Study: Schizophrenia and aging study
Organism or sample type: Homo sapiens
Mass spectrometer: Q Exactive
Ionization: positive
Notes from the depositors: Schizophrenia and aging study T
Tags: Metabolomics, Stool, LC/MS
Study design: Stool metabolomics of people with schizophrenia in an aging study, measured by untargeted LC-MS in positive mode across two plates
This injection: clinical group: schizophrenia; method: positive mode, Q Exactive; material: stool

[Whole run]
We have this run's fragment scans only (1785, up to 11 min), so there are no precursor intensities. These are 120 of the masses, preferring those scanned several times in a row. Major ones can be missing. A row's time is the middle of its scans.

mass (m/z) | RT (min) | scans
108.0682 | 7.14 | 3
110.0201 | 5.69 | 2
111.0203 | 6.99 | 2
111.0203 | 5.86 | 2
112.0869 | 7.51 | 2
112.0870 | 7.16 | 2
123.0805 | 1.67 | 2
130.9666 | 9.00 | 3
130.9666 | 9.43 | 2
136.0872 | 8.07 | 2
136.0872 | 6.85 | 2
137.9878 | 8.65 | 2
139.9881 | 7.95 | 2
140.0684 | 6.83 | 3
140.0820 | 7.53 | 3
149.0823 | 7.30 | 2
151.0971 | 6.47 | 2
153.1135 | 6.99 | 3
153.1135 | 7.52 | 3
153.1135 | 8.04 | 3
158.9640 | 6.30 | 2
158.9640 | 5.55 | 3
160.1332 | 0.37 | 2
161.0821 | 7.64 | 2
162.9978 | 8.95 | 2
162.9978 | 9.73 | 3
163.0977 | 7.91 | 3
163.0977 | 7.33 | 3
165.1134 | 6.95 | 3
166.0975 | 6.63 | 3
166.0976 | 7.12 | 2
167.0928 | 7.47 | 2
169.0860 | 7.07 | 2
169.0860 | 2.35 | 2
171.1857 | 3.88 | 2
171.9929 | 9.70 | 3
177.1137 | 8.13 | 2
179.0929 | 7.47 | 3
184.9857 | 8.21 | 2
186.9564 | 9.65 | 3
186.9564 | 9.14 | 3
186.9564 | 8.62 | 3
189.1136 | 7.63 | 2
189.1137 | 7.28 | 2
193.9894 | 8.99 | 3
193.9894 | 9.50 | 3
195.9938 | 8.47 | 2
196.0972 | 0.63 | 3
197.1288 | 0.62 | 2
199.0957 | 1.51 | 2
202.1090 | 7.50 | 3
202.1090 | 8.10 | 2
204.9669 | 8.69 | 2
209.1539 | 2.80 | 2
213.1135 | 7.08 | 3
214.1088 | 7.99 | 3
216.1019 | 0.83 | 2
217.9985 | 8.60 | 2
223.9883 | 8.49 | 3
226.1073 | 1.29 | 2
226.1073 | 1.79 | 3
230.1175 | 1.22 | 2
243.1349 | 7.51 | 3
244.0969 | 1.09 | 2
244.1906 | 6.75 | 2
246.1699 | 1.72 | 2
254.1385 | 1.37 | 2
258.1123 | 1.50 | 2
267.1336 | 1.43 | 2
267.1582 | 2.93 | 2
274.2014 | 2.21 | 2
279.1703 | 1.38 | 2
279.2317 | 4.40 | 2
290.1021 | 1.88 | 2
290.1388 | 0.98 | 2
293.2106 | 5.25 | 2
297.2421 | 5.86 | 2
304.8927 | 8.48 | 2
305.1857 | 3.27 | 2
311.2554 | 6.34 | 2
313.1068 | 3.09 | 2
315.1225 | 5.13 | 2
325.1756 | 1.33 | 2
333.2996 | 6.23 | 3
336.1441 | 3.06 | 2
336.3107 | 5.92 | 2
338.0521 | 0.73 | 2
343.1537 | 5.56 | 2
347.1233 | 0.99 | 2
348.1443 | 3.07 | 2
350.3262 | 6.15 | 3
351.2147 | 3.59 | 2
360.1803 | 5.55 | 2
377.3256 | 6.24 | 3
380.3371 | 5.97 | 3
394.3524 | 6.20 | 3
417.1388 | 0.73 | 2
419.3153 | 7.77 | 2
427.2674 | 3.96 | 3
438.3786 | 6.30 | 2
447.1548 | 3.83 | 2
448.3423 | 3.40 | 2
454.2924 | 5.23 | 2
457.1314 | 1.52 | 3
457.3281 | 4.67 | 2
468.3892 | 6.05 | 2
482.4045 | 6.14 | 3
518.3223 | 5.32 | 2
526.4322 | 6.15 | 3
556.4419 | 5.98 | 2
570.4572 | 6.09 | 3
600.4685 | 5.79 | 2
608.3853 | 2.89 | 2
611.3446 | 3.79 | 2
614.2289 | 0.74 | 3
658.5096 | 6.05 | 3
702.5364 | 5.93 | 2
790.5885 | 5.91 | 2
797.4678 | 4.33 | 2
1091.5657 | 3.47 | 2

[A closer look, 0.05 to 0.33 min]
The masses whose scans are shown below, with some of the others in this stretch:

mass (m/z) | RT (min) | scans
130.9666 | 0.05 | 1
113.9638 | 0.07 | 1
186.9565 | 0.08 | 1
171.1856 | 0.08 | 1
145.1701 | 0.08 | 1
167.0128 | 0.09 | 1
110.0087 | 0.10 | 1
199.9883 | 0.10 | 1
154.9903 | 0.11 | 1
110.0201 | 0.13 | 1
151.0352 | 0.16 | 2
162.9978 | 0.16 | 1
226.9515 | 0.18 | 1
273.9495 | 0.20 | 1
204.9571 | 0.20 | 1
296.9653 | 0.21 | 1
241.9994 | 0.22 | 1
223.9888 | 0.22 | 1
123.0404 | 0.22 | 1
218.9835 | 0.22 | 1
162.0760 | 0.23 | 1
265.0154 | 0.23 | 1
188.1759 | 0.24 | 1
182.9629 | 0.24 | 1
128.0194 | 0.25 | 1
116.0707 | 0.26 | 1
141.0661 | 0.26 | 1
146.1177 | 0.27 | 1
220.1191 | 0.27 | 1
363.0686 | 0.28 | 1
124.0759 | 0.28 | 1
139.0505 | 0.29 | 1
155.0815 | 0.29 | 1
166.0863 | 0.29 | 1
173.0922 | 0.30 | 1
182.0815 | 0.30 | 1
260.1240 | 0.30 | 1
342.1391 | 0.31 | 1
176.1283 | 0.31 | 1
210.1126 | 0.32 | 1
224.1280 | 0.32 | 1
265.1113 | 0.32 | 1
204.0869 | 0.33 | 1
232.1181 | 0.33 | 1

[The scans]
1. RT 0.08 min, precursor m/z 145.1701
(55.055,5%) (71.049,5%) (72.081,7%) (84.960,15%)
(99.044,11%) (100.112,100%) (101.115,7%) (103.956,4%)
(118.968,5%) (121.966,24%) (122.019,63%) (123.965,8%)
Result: Likely formula C8H20N2 ([M+H]+, ion C8H21N2+). Some main peaks are unassigned, so the spectrum may be mixed.

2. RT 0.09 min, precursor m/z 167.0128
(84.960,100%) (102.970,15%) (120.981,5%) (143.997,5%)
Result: Reads as inorganic or metal-containing ion.

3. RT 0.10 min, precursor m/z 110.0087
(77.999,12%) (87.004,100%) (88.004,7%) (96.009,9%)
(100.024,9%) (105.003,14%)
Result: Reads as magnesium adduct ion (MgC3H4NO2+).

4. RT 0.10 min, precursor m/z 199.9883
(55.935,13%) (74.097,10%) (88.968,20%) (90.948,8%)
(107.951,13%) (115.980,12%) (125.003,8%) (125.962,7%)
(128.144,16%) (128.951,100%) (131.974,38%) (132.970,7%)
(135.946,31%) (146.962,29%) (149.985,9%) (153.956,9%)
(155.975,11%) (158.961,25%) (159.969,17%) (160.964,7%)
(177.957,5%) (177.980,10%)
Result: Reads as inorganic or metal-containing ion.

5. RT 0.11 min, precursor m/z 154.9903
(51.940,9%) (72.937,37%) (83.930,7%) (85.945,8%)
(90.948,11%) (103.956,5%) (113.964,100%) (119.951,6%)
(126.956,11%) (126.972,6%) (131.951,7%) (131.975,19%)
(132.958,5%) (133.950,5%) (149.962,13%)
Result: Reads as inorganic or metal-containing ion.

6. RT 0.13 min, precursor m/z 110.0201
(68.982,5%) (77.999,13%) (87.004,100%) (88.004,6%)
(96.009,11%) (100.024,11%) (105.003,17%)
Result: Reads as inorganic or metal-containing ion.

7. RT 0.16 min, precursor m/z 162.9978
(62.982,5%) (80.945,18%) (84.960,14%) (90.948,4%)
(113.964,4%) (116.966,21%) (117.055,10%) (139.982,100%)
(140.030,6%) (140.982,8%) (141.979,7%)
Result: Reads as inorganic or metal-containing ion.

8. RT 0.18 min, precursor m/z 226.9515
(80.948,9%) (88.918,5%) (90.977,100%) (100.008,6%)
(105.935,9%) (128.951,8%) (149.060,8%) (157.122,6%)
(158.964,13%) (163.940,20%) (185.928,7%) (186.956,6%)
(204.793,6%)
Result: Reads as salt cluster ion.

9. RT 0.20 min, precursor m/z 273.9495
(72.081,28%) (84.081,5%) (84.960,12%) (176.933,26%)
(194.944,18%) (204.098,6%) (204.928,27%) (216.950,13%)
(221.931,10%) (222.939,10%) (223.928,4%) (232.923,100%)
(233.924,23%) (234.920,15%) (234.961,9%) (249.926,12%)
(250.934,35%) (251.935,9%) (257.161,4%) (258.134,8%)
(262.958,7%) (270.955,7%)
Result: Reads as inorganic or metal-containing ion.

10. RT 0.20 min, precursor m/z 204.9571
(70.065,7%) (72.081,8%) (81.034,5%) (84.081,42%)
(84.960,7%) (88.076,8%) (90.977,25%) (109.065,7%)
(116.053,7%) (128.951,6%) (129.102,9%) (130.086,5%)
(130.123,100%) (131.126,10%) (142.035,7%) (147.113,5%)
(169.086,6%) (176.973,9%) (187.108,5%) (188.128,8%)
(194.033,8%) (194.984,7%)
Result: Reads as inorganic or metal-containing ion. A better scan would help confirm this.

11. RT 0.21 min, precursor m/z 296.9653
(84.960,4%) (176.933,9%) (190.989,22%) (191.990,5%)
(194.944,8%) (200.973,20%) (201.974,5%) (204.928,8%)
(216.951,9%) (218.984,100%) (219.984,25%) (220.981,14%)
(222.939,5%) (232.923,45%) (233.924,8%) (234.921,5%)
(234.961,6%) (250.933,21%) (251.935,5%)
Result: Reads as inorganic or metal-containing ion.

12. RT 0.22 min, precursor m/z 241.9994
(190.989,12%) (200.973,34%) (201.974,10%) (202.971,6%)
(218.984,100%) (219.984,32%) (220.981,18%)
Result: Reads as inorganic or metal-containing ion.

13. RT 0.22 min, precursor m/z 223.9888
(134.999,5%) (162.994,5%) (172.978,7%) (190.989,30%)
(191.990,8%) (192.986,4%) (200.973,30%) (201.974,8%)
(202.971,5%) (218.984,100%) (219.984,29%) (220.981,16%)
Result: Reads as metal adduct ion.

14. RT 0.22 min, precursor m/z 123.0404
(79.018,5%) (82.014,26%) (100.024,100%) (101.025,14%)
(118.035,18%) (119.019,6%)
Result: Reads as magnesium adduct ion (MgC4H7N2O+).

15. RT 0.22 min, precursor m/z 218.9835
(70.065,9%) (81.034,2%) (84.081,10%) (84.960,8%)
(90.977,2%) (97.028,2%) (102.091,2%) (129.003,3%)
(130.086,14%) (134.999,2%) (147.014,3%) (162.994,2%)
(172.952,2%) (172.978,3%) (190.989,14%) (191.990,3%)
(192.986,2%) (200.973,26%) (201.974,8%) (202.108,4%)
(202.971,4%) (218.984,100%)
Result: Tentative composition C7H4N2NaO3S+. This spectrum alone may not be enough to confirm it.

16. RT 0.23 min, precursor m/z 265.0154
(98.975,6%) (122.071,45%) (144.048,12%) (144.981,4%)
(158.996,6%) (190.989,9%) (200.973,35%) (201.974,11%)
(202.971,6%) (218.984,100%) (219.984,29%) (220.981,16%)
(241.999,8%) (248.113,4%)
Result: Reads as inorganic or metal-containing ion. A better scan would help confirm this.

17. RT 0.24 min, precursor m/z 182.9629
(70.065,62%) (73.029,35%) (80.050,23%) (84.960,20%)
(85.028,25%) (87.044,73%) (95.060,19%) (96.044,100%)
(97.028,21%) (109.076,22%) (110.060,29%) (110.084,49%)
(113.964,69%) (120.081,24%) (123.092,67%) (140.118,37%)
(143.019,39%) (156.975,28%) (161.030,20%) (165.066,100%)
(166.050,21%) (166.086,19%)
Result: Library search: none. Formula: undetermined.

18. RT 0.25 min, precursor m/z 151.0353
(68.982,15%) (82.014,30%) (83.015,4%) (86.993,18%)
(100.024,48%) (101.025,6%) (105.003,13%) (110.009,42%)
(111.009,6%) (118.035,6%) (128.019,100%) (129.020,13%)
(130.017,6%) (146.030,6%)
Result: Reads as magnesium adduct ion (MgC5H7N2O2+).

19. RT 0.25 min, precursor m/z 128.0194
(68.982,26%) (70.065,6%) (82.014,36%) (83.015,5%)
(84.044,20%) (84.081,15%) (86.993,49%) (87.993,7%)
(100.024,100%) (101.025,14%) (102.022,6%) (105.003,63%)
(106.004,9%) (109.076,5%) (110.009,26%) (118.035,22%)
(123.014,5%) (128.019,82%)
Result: Reads as magnesium adduct ion (MgC3H6NO3+).

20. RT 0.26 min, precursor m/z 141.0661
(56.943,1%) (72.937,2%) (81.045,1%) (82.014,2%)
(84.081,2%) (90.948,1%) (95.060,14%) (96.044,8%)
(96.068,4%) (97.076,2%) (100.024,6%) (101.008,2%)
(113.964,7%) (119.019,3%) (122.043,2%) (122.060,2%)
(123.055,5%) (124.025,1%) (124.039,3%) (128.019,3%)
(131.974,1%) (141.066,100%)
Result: Likely formula C6H8N2O2 ([M+H]+, ion C6H9N2O2+).
Fragment ions:
- 81.045: C4H5N2+
- 95.060: C5H7N2+
- 96.044: C5H6NO+
- 97.076: C5H9N2+
- 123.055: C6H7N2O+
- 124.039: C6H6NO2+
- 141.066: precursor

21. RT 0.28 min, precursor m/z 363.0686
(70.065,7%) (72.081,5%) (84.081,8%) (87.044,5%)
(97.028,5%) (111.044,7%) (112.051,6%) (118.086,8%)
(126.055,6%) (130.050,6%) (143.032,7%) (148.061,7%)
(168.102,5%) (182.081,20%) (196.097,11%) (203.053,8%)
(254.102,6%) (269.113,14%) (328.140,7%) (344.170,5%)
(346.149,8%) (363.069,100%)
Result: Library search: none. Formula: undetermined. By mass alone: 148.061 C5H10NO4+, 130.050 C5H8NO3+, 126.055 C6H8NO2+, 118.086 C5H12NO2+, 112.051 C4H6N3O+, 111.044 C6H7O2+, 97.028 C5H5O2+, 87.044 C4H7O2+, 84.081 C5H10N+, 72.081 C4H10N+, 70.065 C4H8N+.

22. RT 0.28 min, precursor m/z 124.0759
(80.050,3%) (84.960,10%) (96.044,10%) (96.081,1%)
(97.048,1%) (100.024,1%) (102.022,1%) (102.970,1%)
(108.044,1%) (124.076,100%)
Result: Likely formula C7H9NO ([M+H]+, ion C7H10NO+).
Fragment ions:
- 80.050: C5H6N+
- 96.044: C5H6NO+
- 96.081: C6H10N+
- 108.044: C6H6NO+
- 124.076: precursor

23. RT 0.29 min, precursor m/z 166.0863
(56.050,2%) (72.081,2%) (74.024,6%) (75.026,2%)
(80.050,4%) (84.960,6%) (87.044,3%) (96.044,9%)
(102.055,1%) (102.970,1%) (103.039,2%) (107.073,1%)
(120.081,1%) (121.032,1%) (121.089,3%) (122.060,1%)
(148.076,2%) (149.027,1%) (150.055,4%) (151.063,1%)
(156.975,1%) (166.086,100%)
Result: Likely formula C9H11NO2 ([M+H]+, ion C9H12NO2+).
Structure candidates for C9H11NO2 [M+H]+, most likely first:
- 0.17 4-(Dimethylamino)benzoic acid, CN(C)c1ccc(C(=O)O)cc1
- 0.83 something else
Fragment ions:
- 56.050: C3H6N+
- 74.024: C2H4NO2+
- 80.050: C5H6N+
- 87.044: C4H7O2+
- 96.044: C5H6NO+
- 102.055: C4H8NO2+
- 107.073: C7H9N+•
- 120.081: C8H10N+
- 121.089: C8H11N+•
- 122.060: C7H8NO+
- 148.076: C9H10NO+
- 150.055: C8H8NO2+
- 151.063: C8H9NO2+•
- 166.086: precursor

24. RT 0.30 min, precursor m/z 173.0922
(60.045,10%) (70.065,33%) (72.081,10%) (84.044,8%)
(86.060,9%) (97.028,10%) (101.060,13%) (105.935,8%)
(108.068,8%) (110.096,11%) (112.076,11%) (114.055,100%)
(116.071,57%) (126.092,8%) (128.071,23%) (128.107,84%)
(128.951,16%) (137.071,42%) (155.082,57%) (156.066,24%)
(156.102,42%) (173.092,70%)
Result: Likely formula C7H12N2O3 ([M+H]+, ion C7H13N2O3+). Likely class: Carboxylic acids and derivatives.
Structure candidates for C7H12N2O3 [M+H]+, most likely first:
- 0.48 Glycyl-L-proline, NCC(=O)N1CCCC1C(=O)O
- 0.52 something else
Fragment ions:
- 60.045: C2H6NO+
- 70.065: C4H8N+
- 72.081: C4H10N+
- 84.044: C4H6NO+
- 86.060: C4H8NO+
- 97.028: C5H5O2+
- 101.060: C5H9O2+
- 112.076: C6H10NO+
- 114.055: C5H8NO2+
- 116.071: C5H10NO2+
- 128.071: C6H10NO2+
- 137.071: C7H9N2O+
- 155.082: C7H11N2O2+
- 156.066: C7H10NO3+
- 173.092: precursor

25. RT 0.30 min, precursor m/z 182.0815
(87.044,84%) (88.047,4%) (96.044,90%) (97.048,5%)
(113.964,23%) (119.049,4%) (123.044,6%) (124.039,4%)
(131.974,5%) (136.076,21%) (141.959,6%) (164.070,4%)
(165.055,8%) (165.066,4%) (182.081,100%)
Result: Tentatively Tyrosine, NC(Cc1ccc(O)cc1)C(=O)O (C9H11NO3, [M+H]+).
Structure candidates for C9H11NO3 [M+H]+, most likely first:
- 0.66 Tyrosine, NC(Cc1ccc(O)cc1)C(=O)O
- 0.34 something else
Fragment ions:
- 87.044: C4H7O2+
- 96.044: C5H6NO+
- 119.049: C8H7O+
- 123.044: C7H7O2+
- 124.039: C6H6NO2+
- 136.076: C8H10NO+
- 164.070: C9H10NO2+
- 165.055: C9H9O3+
- 182.081: precursor

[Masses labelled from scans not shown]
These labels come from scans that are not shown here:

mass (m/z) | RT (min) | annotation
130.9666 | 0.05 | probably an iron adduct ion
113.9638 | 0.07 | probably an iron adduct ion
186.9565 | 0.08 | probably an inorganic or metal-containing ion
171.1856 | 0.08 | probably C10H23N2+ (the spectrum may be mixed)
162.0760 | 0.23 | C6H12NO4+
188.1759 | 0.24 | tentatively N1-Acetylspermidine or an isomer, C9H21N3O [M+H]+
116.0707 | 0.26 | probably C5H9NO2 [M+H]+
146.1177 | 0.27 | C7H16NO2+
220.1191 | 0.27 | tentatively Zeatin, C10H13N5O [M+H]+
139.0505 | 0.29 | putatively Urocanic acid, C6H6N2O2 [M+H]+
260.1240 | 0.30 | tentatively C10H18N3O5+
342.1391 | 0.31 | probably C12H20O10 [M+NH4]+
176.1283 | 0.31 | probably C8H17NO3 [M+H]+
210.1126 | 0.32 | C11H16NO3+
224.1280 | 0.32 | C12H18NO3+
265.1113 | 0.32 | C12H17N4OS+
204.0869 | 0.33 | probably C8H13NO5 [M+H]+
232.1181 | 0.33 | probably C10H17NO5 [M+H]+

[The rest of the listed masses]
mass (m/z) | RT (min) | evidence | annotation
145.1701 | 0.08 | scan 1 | probably C8H20N2 [M+H]+ (the spectrum may be mixed)
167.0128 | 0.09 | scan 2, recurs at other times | probably an inorganic or metal-containing ion (perhaps background, or a peak's tail)
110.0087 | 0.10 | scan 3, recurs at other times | probably a magnesium adduct ion (perhaps background, or a peak's tail)
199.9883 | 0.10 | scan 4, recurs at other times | probably an inorganic or metal-containing ion (perhaps background, or a peak's tail)
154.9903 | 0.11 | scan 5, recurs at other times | probably an inorganic or metal-containing ion (perhaps background, or a peak's tail)
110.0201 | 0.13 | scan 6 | probably an inorganic or metal-containing ion
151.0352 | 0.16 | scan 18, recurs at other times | probably a magnesium adduct ion (perhaps background, or a peak's tail)
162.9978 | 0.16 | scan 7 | probably an inorganic or metal-containing ion
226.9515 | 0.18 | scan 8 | probably a salt cluster ion
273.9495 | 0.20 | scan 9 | probably an inorganic or metal-containing ion
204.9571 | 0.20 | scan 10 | probably an inorganic or metal-containing ion
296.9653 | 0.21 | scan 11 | probably an inorganic or metal-containing ion
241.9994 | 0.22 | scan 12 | probably an inorganic or metal-containing ion
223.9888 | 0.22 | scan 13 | probably a metal adduct ion
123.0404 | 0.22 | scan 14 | probably a magnesium adduct ion
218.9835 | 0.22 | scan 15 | tentatively C7H4N2NaO3S+
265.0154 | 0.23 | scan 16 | probably an inorganic or metal-containing ion
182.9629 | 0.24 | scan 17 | unassigned
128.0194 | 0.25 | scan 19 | probably a magnesium adduct ion
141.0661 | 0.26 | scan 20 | probably C6H8N2O2 [M+H]+
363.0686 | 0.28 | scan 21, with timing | probably [M+K]+ of the molecule that gives 342.1391 (C12H20O10)
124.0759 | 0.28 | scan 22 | probably C7H9NO [M+H]+
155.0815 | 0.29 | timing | probably [M+H-H2O]+ of the molecule that gives 173.0922 (C7H12N2O3)
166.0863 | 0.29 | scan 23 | probably C9H11NO2 [M+H]+
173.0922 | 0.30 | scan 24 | probably C7H12N2O3 [M+H]+
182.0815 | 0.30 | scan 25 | tentatively Tyrosine, C9H11NO3 [M+H]+

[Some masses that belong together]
- At 0.30 min, 2 masses probably come from one molecule, C7H12N2O3: 173.0922 [M+H]+ and 155.0815 [M+H-H2O]+.
- At 0.31 min, 2 masses probably come from one molecule, C12H20O10: 342.1391 [M+NH4]+ and 363.0686 [M+K]+.